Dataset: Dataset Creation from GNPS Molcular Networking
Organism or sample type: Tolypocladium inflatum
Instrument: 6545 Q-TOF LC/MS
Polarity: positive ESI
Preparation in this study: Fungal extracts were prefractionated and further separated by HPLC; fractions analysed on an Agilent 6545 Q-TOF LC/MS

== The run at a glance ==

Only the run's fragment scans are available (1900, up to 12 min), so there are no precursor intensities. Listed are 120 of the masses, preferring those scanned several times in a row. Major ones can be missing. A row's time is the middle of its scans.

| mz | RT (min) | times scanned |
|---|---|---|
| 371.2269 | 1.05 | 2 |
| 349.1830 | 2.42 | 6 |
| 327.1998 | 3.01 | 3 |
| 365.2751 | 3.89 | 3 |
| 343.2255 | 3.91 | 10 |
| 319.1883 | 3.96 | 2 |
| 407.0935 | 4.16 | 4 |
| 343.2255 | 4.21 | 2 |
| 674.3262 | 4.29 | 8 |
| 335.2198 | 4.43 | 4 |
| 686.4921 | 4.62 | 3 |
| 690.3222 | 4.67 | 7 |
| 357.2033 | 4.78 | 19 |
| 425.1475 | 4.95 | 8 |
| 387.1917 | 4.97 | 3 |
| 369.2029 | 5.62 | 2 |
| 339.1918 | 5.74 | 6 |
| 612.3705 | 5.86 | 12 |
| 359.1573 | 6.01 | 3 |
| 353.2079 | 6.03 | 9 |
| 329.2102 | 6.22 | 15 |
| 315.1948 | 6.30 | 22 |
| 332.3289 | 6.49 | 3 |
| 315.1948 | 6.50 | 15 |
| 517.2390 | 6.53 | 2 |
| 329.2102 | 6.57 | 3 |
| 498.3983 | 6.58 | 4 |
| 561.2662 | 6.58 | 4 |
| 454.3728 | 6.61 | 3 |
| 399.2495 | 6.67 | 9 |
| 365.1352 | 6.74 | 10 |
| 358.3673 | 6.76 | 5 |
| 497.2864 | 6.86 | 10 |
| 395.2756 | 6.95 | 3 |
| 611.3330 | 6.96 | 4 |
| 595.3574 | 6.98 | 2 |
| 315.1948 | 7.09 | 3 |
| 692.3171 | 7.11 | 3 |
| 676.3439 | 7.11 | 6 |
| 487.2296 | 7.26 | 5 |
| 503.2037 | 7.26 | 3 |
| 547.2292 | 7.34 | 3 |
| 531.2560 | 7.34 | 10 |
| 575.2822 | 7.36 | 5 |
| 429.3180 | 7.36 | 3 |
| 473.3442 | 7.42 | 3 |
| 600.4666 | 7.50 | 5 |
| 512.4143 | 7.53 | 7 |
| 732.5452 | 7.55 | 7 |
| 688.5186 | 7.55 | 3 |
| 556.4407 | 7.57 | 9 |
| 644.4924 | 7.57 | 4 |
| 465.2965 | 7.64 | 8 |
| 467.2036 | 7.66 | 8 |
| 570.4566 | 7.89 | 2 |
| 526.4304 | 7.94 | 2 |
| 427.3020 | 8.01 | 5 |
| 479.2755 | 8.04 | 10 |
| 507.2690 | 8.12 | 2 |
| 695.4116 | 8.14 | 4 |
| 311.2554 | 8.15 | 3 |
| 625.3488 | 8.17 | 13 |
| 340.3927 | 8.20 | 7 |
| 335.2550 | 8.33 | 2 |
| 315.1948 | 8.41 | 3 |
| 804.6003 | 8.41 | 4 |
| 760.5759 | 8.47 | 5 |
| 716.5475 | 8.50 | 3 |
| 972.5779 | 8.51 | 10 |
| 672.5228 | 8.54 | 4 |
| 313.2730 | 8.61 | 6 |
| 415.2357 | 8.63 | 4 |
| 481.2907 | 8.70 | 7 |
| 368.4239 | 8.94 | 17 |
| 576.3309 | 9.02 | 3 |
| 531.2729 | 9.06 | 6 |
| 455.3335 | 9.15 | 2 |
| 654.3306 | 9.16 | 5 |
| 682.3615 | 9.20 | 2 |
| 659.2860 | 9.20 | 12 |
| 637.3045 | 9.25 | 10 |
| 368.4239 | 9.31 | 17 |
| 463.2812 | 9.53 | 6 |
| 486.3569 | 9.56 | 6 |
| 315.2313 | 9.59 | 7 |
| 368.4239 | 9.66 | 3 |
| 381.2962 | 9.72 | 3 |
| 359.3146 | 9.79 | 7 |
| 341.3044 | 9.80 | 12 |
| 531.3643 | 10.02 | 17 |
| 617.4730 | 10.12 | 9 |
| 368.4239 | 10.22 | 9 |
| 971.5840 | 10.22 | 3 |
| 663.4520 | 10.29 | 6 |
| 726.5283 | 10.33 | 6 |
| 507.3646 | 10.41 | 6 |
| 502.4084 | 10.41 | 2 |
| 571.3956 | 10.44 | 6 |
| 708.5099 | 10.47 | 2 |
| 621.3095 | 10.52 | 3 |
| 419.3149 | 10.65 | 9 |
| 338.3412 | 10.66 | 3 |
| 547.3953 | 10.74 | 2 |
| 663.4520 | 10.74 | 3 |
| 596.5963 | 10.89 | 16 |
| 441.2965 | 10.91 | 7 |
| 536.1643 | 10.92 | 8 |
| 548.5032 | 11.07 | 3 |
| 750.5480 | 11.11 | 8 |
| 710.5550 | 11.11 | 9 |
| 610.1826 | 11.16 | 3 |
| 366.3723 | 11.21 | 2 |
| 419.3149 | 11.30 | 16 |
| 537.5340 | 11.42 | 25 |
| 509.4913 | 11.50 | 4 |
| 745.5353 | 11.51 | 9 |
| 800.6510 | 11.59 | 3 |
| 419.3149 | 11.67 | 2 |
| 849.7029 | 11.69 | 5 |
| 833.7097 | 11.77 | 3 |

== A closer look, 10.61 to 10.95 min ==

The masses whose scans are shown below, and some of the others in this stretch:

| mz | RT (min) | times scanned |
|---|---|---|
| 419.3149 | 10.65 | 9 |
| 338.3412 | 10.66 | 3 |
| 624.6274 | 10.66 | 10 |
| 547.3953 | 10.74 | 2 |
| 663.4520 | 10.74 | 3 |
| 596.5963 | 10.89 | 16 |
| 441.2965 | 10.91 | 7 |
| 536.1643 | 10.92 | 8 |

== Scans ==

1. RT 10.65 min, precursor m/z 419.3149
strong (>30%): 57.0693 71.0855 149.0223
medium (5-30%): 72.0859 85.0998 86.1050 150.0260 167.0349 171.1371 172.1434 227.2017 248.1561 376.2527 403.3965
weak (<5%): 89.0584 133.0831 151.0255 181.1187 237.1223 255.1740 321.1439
Ion C26H43O4+, likely [M+H]+ of C26H42O4; structure open. A better scan would help confirm this.
Peaks:
  171.1371 C10H19O2+
  149.0223 C8H5O3+
  71.0855 C5H11+
  57.0693 C4H9+
Chance of each structure for C26H42O4 [M+H]+:
  Diisononyl phthalate, CC(C)CCCCCCOC(=O)c1ccccc1C(=O)OCCCCCCC(C)C: 0.07
  Octyl decyl phthalate, CCCCCCCCCCOC(=O)c1ccccc1C(=O)OCCCCCCCC: 0.04
  Dinonyl phthalate, CCCCCCCCCOC(=O)c1ccccc1C(=O)OCCCCCCCCC: 0.04
  not listed: 0.85

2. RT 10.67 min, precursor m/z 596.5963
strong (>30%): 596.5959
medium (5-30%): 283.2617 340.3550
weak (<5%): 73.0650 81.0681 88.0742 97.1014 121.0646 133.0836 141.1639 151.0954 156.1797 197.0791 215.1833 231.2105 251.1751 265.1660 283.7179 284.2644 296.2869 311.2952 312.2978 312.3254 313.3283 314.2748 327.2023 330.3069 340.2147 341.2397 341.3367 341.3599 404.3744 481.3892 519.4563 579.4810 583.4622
Tentative composition C38H78NO3+.

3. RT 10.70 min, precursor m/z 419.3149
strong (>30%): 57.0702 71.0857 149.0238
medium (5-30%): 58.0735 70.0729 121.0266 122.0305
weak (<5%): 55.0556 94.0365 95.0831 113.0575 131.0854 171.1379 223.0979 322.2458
Low-mass fragments fit 71.0857 C5H11+, 57.0702 C4H9+. No formula scored well. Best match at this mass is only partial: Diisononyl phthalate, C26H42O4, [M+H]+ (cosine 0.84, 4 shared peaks).

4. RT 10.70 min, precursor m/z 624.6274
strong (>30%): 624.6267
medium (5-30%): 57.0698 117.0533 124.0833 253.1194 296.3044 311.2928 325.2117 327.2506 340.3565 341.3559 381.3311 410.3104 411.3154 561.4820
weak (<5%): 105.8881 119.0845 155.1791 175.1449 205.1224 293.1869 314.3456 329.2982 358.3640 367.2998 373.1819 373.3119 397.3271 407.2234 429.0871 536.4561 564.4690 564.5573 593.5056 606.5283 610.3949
Tentative composition C40H82NO3+.

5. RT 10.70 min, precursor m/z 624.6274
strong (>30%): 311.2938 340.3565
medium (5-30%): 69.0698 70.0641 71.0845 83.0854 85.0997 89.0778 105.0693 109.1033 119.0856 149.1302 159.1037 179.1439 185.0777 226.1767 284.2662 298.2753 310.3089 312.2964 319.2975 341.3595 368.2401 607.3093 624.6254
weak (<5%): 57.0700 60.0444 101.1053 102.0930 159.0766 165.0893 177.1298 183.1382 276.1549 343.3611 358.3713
Ion C40H82NO3+, likely [M+H]+ of C40H81NO3; structure open.
Peaks:
  624.6254 C40H82NO3+ precursor
  340.3565 C22H46NO+
  319.2975 C22H39O+
  311.2938 C20H39O2+
  310.3089 C20H40NO+
  298.2753 C18H36NO2+
  179.1439 C12H19O+
  119.0856 C9H11+
  105.0693 C8H9+
  83.0854 C6H11+
  71.0845 C5H11+
  70.0641 C4H8N+
  69.0698 C5H9+
  60.0444 C2H6NO+
  57.0700 C4H9+
Chance of each structure for C40H81NO3 [M+H]+:
  2-[2-hydroxyethyl(octadecyl)amino]ethyl octadecanoate, CCCCCCCCCCCCCCCCCCN(CCO)CCOC(=O)CCCCCCCCCCCCCCCCC: 0.52
  not listed: 0.48

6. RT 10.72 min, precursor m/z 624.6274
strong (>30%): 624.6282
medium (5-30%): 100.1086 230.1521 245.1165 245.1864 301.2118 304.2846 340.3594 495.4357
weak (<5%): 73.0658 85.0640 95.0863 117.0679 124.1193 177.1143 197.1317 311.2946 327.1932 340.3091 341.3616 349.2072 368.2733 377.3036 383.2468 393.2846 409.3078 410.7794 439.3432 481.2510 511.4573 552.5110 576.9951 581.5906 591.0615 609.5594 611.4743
Composition C40H82NO3+; not identified further. A better scan would help confirm this.

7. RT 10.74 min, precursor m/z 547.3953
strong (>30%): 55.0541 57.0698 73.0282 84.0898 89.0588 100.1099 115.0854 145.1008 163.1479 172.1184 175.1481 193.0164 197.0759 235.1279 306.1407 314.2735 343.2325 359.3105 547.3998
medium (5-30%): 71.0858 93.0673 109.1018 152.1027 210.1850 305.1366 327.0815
Low-mass fragments fit 172.1184 C6H14N5O+, 163.1479 C12H19+, 145.1008 C11H13+, 115.0854 C5H11N2O+, 109.1018 C8H13+, 89.0588 C4H9O2+, 73.0282 C3H5O2+, 71.0858 C5H11+, 57.0698 C4H9+, 55.0541 C4H7+. Often a marker: 89.0588 (polyethylene glycol unit); isomers are possible. No formula scored well. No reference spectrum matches.

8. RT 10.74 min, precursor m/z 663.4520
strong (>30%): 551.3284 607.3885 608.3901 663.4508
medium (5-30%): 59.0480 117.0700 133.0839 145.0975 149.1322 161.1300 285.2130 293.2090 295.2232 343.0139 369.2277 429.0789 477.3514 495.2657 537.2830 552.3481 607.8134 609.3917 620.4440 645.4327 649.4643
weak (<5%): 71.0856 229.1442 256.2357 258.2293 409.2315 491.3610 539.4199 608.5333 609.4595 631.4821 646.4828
Ion C42H64O4P+, likely [M+H]+ of C42H63O4P; structure open.
Peaks:
  663.4508 C42H64O4P+ precursor
  607.3885 C38H56O4P+
  551.3284 C34H48O4P+
  495.2657 C30H40O4P+
  477.3514 C29H50O3P+
  149.1322 C11H17+
  117.0700 C9H9+
  71.0856 C5H11+
  59.0480 C3H7O+
Chance of each structure for C42H63O4P [M+H]+:
  Tris(2,4-di-tert-butylphenyl)phosphate, CC(C)(C)c1ccc(OP(=O)(Oc2ccc(C(C)(C)C)cc2C(C)(C)C)Oc2ccc(C(C)(C)C)cc2C(C)(C)C)c(C(C)(C)C)c1: 0.29
  not listed: 0.71

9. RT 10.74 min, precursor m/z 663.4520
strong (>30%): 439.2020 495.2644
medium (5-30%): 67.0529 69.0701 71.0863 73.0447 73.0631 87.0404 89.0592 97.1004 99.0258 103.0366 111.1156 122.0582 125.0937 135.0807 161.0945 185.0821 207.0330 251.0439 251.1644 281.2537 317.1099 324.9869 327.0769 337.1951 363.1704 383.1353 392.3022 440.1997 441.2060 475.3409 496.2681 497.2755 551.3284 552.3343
Ion C42H64O4P+, likely [M+H]+ of C42H63O4P; structure open.
Peaks:
  552.3343 C34H49O4P+•
  551.3284 C34H48O4P+
  495.2644 C30H40O4P+
  439.2020 C26H32O4P+
  363.1704 C20H28O4P+
  337.1951 C26H25+
  327.0769 C18H16O4P+
  135.0807 C9H11O+
  97.1004 C7H13+
  71.0863 C5H11+
  69.0701 C5H9+
Chance of each structure for C42H63O4P [M+H]+:
  Tris(2,4-di-tert-butylphenyl)phosphate, CC(C)(C)c1ccc(OP(=O)(Oc2ccc(C(C)(C)C)cc2C(C)(C)C)Oc2ccc(C(C)(C)C)cc2C(C)(C)C)c(C(C)(C)C)c1: 0.18
  not listed: 0.82

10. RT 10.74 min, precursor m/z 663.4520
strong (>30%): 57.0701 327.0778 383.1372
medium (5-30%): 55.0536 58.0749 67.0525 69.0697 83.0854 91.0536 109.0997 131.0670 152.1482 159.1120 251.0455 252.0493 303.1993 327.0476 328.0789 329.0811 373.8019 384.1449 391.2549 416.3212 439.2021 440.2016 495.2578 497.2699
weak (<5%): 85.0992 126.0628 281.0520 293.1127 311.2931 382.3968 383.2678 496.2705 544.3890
Composition C42H64O4P+; not identified further. A better scan would help confirm this.

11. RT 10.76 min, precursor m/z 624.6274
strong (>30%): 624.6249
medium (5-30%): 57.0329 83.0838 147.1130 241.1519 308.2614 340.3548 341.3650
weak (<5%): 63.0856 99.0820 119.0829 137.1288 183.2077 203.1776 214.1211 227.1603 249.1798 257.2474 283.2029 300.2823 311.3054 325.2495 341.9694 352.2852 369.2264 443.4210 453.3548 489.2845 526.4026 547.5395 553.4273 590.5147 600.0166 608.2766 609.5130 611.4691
Composition C40H82NO3+; not identified further. A better scan would help confirm this.

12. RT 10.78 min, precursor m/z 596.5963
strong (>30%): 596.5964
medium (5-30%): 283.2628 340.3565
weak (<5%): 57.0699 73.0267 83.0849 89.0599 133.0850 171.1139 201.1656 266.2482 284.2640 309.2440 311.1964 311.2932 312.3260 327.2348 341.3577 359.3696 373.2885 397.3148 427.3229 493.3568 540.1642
Tentative composition C38H78NO3+.
Peaks:
  596.5964 C38H78NO3+ precursor
  340.3565 C22H46NO+
  312.3260 C20H42NO+
  311.2932 C20H39O2+
  283.2628 C18H35O2+
  266.2482 C17H32NO+
  83.0849 C6H11+
  57.0699 C4H9+

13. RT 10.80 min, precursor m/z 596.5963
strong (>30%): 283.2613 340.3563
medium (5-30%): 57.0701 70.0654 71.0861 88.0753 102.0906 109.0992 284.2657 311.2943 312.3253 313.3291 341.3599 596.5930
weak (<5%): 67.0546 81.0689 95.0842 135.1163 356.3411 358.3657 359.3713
Tentative composition C38H78NO3+.
Peaks:
  596.5930 C38H78NO3+ precursor
  358.3657 C22H48NO2+
  340.3563 C22H46NO+
  312.3253 C20H42NO+
  311.2943 C20H39O2+
  283.2613 C18H35O2+
  102.0906 C5H12NO+
  88.0753 C4H10NO+
  71.0861 C5H11+
  70.0654 C4H8N+
  57.0701 C4H9+

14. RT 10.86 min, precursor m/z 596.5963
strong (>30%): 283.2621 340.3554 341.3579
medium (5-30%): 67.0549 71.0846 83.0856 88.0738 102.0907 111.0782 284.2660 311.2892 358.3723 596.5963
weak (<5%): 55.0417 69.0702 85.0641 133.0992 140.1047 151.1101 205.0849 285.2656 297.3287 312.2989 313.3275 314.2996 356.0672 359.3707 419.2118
Tentative composition C38H78NO3+.
Peaks:
  596.5963 C38H78NO3+ precursor
  340.3554 C22H46NO+
  283.2621 C18H35O2+
  102.0907 C5H12NO+
  85.0641 C5H9O+
  83.0856 C6H11+
  71.0846 C5H11+
  67.0549 C5H7+

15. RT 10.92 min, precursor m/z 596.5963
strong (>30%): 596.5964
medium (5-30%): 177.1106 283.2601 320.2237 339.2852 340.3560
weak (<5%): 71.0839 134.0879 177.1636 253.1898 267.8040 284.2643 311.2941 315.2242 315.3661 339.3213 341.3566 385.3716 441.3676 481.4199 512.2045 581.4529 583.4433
Tentative composition C38H78NO3+.

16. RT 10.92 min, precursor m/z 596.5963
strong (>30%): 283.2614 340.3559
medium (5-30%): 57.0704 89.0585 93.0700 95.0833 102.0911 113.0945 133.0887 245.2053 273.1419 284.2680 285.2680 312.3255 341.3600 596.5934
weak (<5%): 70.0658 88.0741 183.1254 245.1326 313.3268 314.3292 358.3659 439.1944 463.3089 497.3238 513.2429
Tentative composition C38H78NO3+.
Peaks:
  596.5934 C38H78NO3+ precursor
  340.3559 C22H46NO+
  312.3255 C20H42NO+
  283.2614 C18H35O2+
  102.0911 C5H12NO+
  93.0700 C7H9+
  57.0704 C4H9+

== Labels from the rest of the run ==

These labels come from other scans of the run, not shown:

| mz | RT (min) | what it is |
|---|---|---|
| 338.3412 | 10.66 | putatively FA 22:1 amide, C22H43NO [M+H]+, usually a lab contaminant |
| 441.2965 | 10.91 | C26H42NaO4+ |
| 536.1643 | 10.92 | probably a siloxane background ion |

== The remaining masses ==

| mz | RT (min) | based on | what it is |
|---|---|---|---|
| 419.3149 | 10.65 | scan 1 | probably C26H42O4 [M+H]+ |
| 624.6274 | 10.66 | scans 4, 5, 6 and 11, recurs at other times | probably C40H81NO3 [M+H]+ (perhaps background, or a peak's tail) |
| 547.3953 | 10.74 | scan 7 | not assigned |
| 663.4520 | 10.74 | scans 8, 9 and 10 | probably C42H63O4P [M+H]+ |
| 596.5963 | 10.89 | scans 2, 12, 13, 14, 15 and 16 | tentatively C38H78NO3+ |